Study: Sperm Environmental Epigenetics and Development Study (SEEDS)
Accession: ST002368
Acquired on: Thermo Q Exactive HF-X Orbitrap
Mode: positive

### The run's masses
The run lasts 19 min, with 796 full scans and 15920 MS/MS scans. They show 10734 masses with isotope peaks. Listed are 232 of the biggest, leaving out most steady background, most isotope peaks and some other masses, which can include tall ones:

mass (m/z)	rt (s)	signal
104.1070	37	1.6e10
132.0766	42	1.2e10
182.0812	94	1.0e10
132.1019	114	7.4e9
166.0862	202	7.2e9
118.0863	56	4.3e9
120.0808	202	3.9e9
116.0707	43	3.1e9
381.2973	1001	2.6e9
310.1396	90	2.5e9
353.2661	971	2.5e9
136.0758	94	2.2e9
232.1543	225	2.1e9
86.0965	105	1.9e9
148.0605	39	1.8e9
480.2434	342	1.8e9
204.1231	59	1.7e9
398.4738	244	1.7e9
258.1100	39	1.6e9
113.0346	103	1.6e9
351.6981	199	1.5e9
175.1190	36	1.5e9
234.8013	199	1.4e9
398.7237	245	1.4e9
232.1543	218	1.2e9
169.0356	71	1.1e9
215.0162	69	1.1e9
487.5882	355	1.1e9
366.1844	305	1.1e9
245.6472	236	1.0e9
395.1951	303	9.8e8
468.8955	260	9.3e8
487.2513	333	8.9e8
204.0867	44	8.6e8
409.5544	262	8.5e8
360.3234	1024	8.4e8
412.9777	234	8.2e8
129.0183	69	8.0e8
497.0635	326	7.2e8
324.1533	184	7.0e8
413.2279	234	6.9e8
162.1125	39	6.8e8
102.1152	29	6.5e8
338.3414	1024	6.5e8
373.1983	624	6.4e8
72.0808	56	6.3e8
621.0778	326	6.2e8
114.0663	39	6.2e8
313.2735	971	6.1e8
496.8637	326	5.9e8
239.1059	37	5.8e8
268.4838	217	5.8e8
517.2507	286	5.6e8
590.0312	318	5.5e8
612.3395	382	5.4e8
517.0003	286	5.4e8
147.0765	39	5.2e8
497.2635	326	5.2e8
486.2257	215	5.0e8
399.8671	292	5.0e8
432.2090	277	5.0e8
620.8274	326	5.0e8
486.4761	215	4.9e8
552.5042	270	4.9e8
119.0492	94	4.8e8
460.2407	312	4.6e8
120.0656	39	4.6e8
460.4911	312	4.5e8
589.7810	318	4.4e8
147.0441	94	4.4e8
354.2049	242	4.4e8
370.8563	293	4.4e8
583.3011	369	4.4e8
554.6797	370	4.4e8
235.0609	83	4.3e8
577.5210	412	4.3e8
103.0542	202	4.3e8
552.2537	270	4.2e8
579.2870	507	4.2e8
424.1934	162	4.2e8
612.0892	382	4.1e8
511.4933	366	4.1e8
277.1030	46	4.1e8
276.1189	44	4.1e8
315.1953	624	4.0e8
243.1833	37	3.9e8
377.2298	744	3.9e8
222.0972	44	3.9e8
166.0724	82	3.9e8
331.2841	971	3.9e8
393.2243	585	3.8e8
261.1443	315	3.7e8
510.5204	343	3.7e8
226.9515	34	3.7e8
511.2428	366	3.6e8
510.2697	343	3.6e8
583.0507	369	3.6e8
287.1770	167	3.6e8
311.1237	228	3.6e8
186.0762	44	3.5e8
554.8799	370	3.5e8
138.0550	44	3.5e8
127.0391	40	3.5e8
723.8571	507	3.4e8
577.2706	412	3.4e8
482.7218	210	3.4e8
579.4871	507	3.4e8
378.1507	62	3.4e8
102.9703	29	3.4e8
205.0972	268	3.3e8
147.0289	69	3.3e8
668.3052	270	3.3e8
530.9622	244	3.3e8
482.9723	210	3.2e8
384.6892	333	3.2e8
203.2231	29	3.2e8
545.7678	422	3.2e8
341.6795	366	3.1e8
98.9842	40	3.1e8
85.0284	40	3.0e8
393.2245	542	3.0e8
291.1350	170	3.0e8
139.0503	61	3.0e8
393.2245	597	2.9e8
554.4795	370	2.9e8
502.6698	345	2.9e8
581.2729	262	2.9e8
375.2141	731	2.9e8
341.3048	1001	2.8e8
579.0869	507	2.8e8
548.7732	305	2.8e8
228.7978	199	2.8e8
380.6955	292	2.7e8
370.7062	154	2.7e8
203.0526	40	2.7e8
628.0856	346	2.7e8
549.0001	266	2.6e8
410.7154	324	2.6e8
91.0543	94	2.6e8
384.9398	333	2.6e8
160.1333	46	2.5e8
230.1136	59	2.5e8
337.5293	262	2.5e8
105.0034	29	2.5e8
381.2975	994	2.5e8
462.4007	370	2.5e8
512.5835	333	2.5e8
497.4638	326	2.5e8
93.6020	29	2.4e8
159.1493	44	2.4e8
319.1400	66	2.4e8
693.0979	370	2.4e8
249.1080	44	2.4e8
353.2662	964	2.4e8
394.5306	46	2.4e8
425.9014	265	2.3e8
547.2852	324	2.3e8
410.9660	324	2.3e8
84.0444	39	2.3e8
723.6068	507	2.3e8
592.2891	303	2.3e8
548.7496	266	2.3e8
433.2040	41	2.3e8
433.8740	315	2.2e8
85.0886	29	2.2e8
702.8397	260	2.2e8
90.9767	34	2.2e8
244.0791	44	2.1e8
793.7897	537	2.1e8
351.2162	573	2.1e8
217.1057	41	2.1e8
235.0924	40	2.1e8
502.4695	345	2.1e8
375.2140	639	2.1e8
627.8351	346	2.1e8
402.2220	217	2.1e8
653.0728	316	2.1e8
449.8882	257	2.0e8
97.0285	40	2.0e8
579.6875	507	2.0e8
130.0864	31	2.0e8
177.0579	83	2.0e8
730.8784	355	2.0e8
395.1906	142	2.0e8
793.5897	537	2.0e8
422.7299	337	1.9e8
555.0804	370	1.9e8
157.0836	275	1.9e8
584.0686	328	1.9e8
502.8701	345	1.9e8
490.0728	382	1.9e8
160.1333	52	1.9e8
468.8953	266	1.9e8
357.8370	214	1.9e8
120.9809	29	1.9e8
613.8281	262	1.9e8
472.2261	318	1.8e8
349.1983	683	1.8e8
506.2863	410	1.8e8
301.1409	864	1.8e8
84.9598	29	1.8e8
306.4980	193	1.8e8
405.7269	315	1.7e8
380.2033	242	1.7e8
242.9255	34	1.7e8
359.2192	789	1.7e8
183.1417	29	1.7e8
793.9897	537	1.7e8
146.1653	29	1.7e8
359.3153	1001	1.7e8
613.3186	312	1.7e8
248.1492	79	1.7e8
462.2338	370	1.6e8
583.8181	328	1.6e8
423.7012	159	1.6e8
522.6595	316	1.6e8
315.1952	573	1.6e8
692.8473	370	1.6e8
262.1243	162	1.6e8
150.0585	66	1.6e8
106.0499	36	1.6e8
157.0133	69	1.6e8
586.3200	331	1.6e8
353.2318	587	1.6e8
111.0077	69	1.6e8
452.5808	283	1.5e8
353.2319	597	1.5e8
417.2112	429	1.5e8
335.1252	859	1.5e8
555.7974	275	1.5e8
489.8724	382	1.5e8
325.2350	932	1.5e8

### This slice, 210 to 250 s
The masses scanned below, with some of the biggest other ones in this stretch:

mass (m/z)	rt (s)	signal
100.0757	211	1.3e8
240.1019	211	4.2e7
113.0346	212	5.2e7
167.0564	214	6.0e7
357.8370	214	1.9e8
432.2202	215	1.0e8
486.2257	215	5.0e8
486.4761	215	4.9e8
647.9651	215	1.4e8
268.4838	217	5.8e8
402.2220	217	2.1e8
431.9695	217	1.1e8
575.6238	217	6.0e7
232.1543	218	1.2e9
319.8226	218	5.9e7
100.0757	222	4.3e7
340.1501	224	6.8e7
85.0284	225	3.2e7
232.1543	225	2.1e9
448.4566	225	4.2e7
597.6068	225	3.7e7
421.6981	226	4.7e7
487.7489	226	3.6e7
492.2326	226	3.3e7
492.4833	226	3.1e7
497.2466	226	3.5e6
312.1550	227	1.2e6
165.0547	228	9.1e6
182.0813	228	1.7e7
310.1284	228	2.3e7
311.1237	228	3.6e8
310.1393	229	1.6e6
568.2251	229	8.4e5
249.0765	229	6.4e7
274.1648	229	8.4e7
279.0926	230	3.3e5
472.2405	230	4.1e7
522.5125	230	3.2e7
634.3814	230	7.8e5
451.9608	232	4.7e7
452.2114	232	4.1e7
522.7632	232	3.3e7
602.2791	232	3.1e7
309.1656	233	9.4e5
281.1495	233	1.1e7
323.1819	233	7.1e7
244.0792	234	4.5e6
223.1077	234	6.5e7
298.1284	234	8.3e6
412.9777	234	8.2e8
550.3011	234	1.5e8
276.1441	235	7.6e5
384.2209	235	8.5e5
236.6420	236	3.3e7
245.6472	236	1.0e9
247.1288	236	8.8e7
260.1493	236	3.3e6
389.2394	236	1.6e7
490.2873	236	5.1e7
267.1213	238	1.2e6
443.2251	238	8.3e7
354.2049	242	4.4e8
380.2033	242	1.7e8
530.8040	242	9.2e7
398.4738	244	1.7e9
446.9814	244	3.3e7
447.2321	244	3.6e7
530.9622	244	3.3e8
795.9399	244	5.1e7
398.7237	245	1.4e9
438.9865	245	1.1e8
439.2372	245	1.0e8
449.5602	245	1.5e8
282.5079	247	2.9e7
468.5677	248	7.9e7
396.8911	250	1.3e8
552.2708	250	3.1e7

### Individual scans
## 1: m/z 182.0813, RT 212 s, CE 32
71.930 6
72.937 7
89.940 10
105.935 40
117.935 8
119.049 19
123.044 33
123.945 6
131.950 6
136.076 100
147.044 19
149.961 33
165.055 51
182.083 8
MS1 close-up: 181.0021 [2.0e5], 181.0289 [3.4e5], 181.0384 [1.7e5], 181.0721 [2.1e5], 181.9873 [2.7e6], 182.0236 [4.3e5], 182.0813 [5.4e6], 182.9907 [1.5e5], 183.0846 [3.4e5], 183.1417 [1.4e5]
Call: Fragments: 165.055 C9H9O3+, 147.044 C9H7O2+, 136.076 C8H10NO+, 123.044 C7H7O2+, 119.049 C8H7O+. Best structure, with high confidence: Tyrosine, NC(Cc1ccc(O)cc1)C(=O)O (C9H11NO3, [M+H]+). Estimated probability 1.00. Likely class: Carboxylic acids and derivatives.
Ranked candidates for C9H11NO3 [M+H]+: Tyrosine, NC(Cc1ccc(O)cc1)C(=O)O (100%); not listed (0%)

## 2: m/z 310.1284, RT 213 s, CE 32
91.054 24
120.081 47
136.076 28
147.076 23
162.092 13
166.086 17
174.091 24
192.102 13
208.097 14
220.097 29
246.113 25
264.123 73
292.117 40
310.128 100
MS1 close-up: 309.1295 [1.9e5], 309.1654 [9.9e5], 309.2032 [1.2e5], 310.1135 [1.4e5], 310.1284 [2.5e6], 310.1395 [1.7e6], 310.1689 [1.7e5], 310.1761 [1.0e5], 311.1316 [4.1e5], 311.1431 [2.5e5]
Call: Assigned product ions: 264.123 C14H18NO4+, 120.081 C8H10N+. Tentatively O=CC(NC(Cc1ccccc1)C(=O)O)C(O)C(O)C(O)CO (C15H21NO7, [M+H-H2O]+). Estimated probability 0.68. Likely class: Carboxylic acids and derivatives.
Ranked candidates for C15H21NO7 [M+H-H2O]+: O=CC(NC(Cc1ccccc1)C(=O)O)C(O)C(O)C(O)CO (68%); not listed (32%)

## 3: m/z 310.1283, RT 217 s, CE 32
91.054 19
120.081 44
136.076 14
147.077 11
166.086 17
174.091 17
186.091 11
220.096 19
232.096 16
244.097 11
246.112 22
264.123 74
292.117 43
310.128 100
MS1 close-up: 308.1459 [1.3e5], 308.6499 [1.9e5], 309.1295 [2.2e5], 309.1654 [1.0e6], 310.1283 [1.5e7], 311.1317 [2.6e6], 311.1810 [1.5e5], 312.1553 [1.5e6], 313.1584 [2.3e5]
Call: Assigned ions: 292.117 C15H18NO5+, 264.123 C14H18NO4+, 120.081 C8H10N+. Ion formula C15H20NO6+; adduct and structure open. Estimated probability 1.00. Likely class: Carboxylic acids and derivatives.

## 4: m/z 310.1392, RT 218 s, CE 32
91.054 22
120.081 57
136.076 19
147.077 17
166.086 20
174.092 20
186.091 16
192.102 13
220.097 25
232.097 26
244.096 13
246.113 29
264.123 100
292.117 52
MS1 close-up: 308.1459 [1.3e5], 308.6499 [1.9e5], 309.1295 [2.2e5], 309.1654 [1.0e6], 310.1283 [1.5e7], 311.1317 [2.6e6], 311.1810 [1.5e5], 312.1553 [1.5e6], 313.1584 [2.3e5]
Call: Fragments: 232.097 C13H14NO3+, 220.097 C12H14NO3+, 174.092 C11H12NO+, 166.086 C9H12NO2+, 120.081 C8H10N+, 91.054 C7H7+. C14H20N3O5+; most likely C14H19N3O5 as [M+H]+. No structure assigned. Estimated probability 0.77. The spectrum may be mixed.
Ranked candidates for C14H19N3O5 [M+H]+: tyrosylglutamine, NC(=O)CCC(NC(=O)C(N)Cc1ccc(O)cc1)C(=O)O (49%); not listed (51%)

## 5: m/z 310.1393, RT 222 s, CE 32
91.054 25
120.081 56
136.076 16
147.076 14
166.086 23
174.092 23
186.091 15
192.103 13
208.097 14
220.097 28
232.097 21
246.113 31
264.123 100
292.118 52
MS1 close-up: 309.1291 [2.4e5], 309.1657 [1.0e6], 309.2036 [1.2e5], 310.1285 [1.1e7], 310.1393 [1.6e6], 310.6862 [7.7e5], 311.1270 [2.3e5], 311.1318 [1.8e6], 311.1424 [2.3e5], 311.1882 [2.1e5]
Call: Assigned ions: 220.097 C12H14NO3+, 174.092 C11H12NO+, 120.081 C8H10N+, 91.054 C7H7+. C14H20N3O5+; most likely C14H19N3O5 as [M+H]+. No structure assigned. Estimated probability 0.77. The spectrum may be mixed.
Ranked candidates for C14H19N3O5 [M+H]+: tyrosylglutamine, NC(=O)CCC(NC(=O)C(N)Cc1ccc(O)cc1)C(=O)O (49%); not listed (51%)

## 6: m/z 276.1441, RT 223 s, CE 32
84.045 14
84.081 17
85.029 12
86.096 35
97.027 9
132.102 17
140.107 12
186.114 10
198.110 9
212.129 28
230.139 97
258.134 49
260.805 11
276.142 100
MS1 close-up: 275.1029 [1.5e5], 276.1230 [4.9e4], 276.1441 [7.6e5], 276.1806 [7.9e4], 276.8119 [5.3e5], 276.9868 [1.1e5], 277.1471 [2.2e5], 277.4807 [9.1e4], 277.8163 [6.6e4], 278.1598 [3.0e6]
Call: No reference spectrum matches. Formula candidates: C12H22NO6+ 0.95. Top candidate: [M+H]+ of C12H21NO6. If C12H22NO6+: assigned ions: 258.134 C12H20NO5+, 230.139 C11H20NO4+, 86.096 C5H12N+. Losses from the precursor: H2O to 258.134, CH2O2 to 230.139. The spectrum may be mixed.

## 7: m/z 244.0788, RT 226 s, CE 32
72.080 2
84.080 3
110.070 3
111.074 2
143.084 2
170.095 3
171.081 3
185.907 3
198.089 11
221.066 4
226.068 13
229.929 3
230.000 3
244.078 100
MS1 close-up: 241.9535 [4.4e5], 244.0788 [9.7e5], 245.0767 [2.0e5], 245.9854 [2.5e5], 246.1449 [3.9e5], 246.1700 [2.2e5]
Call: Ion formula C8H15NNaO6+; adduct and structure open. A better scan would help confirm this.

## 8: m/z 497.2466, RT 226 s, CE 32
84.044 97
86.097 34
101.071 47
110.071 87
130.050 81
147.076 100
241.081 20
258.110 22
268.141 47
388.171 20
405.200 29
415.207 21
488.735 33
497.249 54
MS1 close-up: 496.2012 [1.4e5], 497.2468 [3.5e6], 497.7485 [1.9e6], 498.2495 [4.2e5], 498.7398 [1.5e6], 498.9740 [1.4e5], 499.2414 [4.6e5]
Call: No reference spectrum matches. No formula scored well. Low-mass fragments fit 147.076 C5H11N2O3+, 130.050 C5H8NO3+, 110.071 C5H8N3+, 101.071 C4H9N2O+, 84.044 C4H6NO+.

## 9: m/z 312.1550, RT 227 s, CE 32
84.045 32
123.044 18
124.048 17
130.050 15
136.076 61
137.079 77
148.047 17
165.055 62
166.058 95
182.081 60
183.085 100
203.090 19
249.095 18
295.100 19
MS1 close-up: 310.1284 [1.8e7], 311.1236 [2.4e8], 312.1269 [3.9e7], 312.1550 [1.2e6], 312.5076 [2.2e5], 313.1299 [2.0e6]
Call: C14H22N3O5+; most likely C14H21N3O5 as [M+H]+. No structure assigned. A better scan would help confirm this. Estimated probability 0.86. The spectrum may be mixed.

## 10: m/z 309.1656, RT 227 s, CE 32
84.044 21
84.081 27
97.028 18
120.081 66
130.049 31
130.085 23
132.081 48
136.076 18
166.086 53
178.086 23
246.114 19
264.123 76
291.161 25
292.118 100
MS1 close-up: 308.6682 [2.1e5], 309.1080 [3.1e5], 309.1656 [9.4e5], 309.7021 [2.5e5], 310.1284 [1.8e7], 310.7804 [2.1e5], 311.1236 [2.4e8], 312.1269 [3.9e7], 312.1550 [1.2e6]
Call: C12H25N2O7+; most likely C12H24N2O7 as [M+H]+. No structure assigned. A better scan would help confirm this. Estimated probability 0.90.
Ranked candidates for C12H24N2O7 [M+H]+: fructosyl-lysine, NC(CCCCNCC(=O)C(O)C(O)C(O)CO)C(=O)O (20%); NCCCCC(NCC1(O)OC(CO)C(O)C1O)C(=O)O (3%); not listed (77%)

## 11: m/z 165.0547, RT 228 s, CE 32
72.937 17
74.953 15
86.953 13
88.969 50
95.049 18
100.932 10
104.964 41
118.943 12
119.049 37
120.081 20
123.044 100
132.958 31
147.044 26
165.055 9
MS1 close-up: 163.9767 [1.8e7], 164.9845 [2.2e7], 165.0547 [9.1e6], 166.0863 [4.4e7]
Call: This mass peaks at the same time as that of scan 1, and the two masses fit one molecule, C9H11NO3, as [M+H]+ there and [M+H-NH3]+ here. Without that clue: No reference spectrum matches. No formula scored well. Losses from the precursor: C2H2O to 123.044, CH2O2 to 119.049. Low-mass fragments fit 123.044 C7H7O2+, 95.049 C6H7O+. The spectrum may be mixed.

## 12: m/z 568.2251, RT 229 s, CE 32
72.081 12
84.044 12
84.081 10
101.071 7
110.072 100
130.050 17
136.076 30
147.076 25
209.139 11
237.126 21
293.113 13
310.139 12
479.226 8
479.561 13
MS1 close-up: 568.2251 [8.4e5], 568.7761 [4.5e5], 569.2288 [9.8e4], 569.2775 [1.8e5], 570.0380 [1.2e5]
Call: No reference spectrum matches. Formula candidates: C24H34N5O11+ 0.23. Low-mass fragments fit 147.076 C5H11N2O3+, 136.076 C8H10NO+, 130.050 C5H8NO3+, 110.072 C5H8N3+, 72.081 C4H10N+.

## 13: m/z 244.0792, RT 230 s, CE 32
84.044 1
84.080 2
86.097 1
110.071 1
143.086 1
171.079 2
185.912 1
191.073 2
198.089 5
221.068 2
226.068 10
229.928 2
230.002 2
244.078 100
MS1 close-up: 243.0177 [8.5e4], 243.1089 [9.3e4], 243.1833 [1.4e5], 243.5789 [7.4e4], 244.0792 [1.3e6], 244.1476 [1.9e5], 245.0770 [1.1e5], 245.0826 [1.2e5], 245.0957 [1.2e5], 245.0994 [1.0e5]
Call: Peaks explained: 86.097 C5H12N+, 84.080 C5H10N+, 84.044 C4H6NO+. Ion formula C8H15NNaO6+; adduct and structure open.

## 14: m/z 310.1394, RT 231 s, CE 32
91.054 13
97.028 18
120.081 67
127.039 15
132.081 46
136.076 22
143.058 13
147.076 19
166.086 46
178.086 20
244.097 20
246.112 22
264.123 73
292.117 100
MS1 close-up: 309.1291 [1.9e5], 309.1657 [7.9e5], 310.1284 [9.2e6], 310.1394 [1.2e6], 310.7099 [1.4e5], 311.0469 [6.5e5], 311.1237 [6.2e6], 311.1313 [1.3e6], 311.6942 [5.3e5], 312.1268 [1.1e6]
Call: C14H20N3O5+; most likely C14H19N3O5 as [M+H]+. No structure assigned. Estimated probability 0.78. The spectrum may be mixed.
Ranked candidates for C14H19N3O5 [M+H]+: tyrosylglutamine, NC(=O)CCC(NC(=O)C(N)Cc1ccc(O)cc1)C(=O)O (49%); not listed (51%)

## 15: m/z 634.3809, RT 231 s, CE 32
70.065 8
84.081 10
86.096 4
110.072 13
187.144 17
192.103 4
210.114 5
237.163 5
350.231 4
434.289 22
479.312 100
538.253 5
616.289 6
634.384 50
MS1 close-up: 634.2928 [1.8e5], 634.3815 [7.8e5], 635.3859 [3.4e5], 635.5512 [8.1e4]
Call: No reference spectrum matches. No formula scored well. Low-mass fragments fit 110.072 C5H8N3+, 84.081 C5H10N+, 70.065 C4H8N+.

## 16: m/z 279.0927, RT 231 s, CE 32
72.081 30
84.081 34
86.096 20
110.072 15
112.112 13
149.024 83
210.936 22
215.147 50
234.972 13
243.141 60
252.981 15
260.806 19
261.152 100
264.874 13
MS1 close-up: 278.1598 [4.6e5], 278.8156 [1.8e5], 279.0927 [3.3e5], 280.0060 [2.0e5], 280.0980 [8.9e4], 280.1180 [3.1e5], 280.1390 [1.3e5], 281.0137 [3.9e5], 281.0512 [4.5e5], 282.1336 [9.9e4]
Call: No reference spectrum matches. No formula scored well. Low-mass fragments fit 86.096 C5H12N+, 84.081 C5H10N+, 72.081 C4H10N+.

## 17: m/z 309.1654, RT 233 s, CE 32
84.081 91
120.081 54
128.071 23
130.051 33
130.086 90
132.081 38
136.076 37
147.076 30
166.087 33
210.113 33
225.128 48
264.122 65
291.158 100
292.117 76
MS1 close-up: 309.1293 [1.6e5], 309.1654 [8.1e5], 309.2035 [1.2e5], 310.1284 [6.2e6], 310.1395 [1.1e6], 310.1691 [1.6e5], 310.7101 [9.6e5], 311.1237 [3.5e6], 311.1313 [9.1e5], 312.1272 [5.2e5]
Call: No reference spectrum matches. No formula scored well. Low-mass fragments fit 166.087 C9H12NO2+, 132.081 C9H10N+, 130.086 C6H12NO2+, 128.071 C6H10NO2+, 84.081 C5H10N+.

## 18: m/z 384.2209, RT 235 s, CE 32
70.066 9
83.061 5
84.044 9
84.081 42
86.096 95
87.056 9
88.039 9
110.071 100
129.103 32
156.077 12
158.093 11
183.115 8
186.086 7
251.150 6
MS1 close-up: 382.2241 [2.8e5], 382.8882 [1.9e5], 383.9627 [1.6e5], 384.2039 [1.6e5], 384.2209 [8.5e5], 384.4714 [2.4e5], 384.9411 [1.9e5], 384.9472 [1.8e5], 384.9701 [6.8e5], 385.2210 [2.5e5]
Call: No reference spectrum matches. No formula scored well. Low-mass fragments fit 156.077 C6H10N3O2+, 129.103 C6H13N2O+, 110.071 C5H8N3+, 86.096 C5H12N+, 84.081 C5H10N+. The spectrum may be mixed.

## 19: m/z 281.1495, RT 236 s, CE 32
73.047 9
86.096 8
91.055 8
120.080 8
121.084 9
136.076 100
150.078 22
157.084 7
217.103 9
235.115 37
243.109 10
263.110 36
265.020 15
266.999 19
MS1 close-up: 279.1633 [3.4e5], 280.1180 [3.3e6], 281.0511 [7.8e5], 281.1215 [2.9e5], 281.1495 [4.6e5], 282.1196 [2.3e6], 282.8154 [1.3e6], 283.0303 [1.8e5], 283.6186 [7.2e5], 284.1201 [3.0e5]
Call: Peaks explained: 136.076 C8H10NO+, 86.096 C5H12N+. C14H21N2O4+; most likely C14H20N2O4 as [M+H]+. No structure assigned. The spectrum may be mixed.

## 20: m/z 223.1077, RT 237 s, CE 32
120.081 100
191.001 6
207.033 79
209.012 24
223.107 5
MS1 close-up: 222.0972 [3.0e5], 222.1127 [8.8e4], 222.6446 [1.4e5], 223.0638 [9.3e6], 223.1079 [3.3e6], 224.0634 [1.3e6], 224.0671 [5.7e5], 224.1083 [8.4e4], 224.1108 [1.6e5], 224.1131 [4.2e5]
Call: Ion formula C11H15N2O3+; adduct and structure open. The spectrum may be mixed.

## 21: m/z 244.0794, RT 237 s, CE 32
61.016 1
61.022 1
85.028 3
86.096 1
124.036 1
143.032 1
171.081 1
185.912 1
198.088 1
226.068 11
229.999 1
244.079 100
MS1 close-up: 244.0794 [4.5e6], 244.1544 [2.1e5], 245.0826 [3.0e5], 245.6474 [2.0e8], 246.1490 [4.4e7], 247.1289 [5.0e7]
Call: Peaks explained: 226.068 C8H13NNaO5+, 85.028 C4H5O2+. Tentatively N-acetylglucosamine, CC(=O)NC1C(O)OC(CO)C(O)C1O or a related isomer (C8H15NO6, [M+Na]+). Estimated probability 0.54. Likely class: Organooxygen compounds.
Ranked candidates for C8H15NO6 [M+Na]+: N-acetylglucosamine, CC(=O)NC1C(O)OC(CO)C(O)C1O (16%); N-Acetyl-D-Mannosamine, CC(=O)NC(C=O)C(O)C(O)C(O)CO (7%); 2-ethanimidoyl-6-(hydroxymethyl)oxane-2,3,4,5-tetrol, CC(=N)C1(O)OC(CO)C(O)C(O)C1O (4%); CN(C=O)C1C(O)OC(CO)C(O)C1O (4%); not listed (69%)

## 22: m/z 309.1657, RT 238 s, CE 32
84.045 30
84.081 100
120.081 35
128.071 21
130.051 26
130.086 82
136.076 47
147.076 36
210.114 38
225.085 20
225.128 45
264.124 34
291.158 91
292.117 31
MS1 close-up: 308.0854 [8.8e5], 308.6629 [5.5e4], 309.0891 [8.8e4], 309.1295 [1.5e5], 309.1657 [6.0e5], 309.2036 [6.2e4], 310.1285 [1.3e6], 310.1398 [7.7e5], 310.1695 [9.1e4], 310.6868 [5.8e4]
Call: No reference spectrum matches. No formula scored well. Low-mass fragments fit 147.076 C5H11N2O3+, 130.086 C6H12NO2+, 84.081 C5H10N+, 84.045 C4H6NO+.

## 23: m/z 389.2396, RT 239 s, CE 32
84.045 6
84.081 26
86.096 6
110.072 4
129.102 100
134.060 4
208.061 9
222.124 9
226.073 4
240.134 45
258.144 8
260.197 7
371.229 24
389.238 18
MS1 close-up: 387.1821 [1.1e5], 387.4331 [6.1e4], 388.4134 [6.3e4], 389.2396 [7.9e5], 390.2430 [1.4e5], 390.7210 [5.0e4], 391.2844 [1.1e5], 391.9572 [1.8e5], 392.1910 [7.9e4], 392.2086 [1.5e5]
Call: Assigned product ions: 240.134 C11H18N3O3+, 129.102 C6H13N2O+, 84.081 C5H10N+. Tentatively Glu-Lys-Leu, CC(C)CC(NC(=O)C(CCCCN)NC(=O)C(N)CCC(=O)O)C(=O)O or a related isomer (C17H32N4O6, [M+H]+). Estimated probability 0.50. Likely class: Polypeptides.
Ranked candidates for C17H32N4O6 [M+H]+: Glu-Lys-Leu, CC(C)CC(NC(=O)C(CCCCN)NC(=O)C(N)CCC(=O)O)C(=O)O (8%); Glu-Lys-Ile, CCC(C)C(NC(=O)C(CCCCN)NC(=O)C(N)CCC(=O)O)C(=O)O (5%); not listed (87%)

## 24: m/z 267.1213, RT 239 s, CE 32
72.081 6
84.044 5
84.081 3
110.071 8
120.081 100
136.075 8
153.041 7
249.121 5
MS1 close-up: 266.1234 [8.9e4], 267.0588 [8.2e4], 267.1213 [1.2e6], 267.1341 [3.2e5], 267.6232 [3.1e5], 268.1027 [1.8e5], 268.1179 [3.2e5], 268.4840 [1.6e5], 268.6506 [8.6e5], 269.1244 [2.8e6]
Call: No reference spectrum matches. No formula scored well. Low-mass fragments fit 120.081 C8H10N+, 110.071 C5H8N3+, 84.044 C4H6NO+, 72.081 C4H10N+.

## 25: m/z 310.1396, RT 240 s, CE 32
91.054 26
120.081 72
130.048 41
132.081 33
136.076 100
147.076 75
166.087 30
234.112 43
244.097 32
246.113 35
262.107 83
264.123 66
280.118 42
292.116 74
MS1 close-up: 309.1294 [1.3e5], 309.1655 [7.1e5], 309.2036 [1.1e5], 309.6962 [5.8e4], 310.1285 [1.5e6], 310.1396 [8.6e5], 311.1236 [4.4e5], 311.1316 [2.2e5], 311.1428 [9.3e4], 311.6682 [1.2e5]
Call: Assigned product ions: 147.076 C5H11N2O3+, 136.076 C8H10NO+. C14H20N3O5+; most likely C14H19N3O5 as [M+H]+. No structure assigned. Estimated probability 0.77. The spectrum may be mixed.
Ranked candidates for C14H19N3O5 [M+H]+: tyrosylglutamine, NC(=O)CCC(NC(=O)C(N)Cc1ccc(O)cc1)C(=O)O (49%); not listed (51%)

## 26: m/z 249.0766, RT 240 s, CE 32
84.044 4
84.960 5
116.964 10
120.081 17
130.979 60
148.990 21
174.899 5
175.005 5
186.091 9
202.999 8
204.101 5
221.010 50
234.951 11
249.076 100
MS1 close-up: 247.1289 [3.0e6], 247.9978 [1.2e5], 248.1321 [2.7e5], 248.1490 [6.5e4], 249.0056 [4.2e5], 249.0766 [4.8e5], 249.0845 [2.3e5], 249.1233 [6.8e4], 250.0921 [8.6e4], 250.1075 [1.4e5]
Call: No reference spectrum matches. No formula scored well. Low-mass fragments fit 84.044 C4H6NO+. The spectrum may be mixed.

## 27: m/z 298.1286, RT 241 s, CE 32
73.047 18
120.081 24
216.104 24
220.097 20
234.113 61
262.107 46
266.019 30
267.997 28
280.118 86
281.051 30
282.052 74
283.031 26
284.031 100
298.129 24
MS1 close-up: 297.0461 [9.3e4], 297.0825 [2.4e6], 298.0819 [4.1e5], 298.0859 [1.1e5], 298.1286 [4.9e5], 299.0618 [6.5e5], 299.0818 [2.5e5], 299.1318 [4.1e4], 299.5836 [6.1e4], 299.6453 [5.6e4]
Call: Assigned ions: 280.118 C14H18NO5+, 262.107 C14H16NO4+, 234.113 C13H16NO3+, 120.081 C8H10N+. Tentative composition C14H20NO6+. Some main peaks are unassigned, so the spectrum may be mixed. The spectrum may be mixed.

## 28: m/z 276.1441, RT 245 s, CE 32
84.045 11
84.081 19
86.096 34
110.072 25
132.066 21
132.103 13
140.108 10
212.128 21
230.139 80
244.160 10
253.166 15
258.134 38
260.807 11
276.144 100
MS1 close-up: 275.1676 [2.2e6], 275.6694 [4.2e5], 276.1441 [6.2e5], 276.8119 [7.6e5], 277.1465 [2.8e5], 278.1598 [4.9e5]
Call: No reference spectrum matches. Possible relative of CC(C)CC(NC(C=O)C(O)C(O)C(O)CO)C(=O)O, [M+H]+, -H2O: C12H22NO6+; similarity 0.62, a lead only. No formula scored well. Losses from the precursor: H2O to 258.134, CH2O2 to 230.139. Low-mass fragments fit 132.103 C6H14NO2+, 132.066 C5H10NO3+, 110.072 C5H8N3+, 86.096 C5H12N+, 84.081 C5H10N+. The spectrum may be mixed.

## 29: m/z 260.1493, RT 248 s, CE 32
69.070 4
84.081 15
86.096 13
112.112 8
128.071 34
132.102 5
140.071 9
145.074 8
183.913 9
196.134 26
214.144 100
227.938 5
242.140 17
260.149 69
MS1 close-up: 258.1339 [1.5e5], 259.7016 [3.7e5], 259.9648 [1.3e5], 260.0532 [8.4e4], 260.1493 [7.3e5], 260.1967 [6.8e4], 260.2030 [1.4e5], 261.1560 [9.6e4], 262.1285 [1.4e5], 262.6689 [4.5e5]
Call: Assigned ions: 214.144 C11H20NO3+, 196.134 C11H18NO2+, 128.071 C6H10NO2+. C12H22NO5+; most likely C12H21NO5 as [M+H]+. No structure assigned. Estimated probability 0.95. Likely class: Carboxylic acids and derivatives.

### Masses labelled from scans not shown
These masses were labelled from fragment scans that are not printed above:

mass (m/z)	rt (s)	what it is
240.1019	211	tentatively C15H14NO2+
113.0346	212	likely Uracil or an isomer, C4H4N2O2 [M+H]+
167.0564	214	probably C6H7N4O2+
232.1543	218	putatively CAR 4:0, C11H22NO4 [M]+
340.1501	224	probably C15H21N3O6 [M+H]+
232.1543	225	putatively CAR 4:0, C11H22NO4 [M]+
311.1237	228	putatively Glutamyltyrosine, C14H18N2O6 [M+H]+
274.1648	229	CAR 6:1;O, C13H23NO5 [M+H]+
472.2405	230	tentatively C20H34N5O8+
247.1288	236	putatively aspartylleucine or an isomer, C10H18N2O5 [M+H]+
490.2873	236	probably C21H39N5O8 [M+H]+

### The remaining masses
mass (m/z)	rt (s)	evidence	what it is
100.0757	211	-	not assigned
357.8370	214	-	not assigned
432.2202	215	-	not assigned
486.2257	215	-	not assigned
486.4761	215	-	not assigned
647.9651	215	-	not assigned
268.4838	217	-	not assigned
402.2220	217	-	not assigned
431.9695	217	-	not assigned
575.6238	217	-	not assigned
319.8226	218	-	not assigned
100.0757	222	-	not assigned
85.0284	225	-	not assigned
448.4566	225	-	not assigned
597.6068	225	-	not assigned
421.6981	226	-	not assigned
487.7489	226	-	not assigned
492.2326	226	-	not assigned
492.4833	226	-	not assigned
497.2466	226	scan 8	not assigned
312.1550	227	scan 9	probably C14H21N3O5 [M+H]+ (the spectrum may be mixed)
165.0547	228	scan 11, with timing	probably [M+H-NH3]+ of the molecule that gives 182.0813 (Tyrosine)
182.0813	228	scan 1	Tyrosine, C9H11NO3 [M+H]+
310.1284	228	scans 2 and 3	tentatively O=CC(NC(Cc1ccccc1)C(=O)O)C(O)C(O)C(O)CO, C15H21NO7 [M+H-H2O]+
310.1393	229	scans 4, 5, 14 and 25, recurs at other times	probably C14H19N3O5 [M+H]+ (the spectrum may be mixed) (perhaps background, or a peak's tail)
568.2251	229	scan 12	not assigned
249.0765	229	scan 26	not assigned
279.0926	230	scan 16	not assigned
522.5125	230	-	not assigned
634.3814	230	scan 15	not assigned
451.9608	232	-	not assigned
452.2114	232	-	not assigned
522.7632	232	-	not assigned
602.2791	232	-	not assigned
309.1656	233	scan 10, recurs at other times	probably C12H24N2O7 [M+H]+ (perhaps background, or a peak's tail)
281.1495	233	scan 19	probably C14H20N2O4 [M+H]+ (the spectrum may be mixed)
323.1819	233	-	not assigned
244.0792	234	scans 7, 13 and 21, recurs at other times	tentatively N-acetylglucosamine or an isomer, C8H15NO6 [M+Na]+ (perhaps background, or a peak's tail)
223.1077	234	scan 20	probably C11H15N2O3+ (the spectrum may be mixed)
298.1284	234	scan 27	tentatively C14H20NO6+ (the spectrum may be mixed)
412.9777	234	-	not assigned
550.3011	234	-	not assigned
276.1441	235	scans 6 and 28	not assigned
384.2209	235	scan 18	not assigned
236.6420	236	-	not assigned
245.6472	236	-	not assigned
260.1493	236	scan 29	probably C12H21NO5 [M+H]+
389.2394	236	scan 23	tentatively Glu-Lys-Leu or an isomer, C17H32N4O6 [M+H]+
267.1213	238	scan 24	not assigned
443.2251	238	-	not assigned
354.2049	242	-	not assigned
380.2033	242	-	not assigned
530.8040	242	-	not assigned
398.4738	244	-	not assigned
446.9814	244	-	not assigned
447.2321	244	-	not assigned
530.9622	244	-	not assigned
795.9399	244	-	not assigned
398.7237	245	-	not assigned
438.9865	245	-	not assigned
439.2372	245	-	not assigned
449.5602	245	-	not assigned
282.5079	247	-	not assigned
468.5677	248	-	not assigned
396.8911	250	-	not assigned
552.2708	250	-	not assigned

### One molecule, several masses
- At 228 s, 2 masses probably come from one molecule, Tyrosine (C9H11NO3): 182.0813 [M+H]+ and 165.0547 [M+H-NH3]+.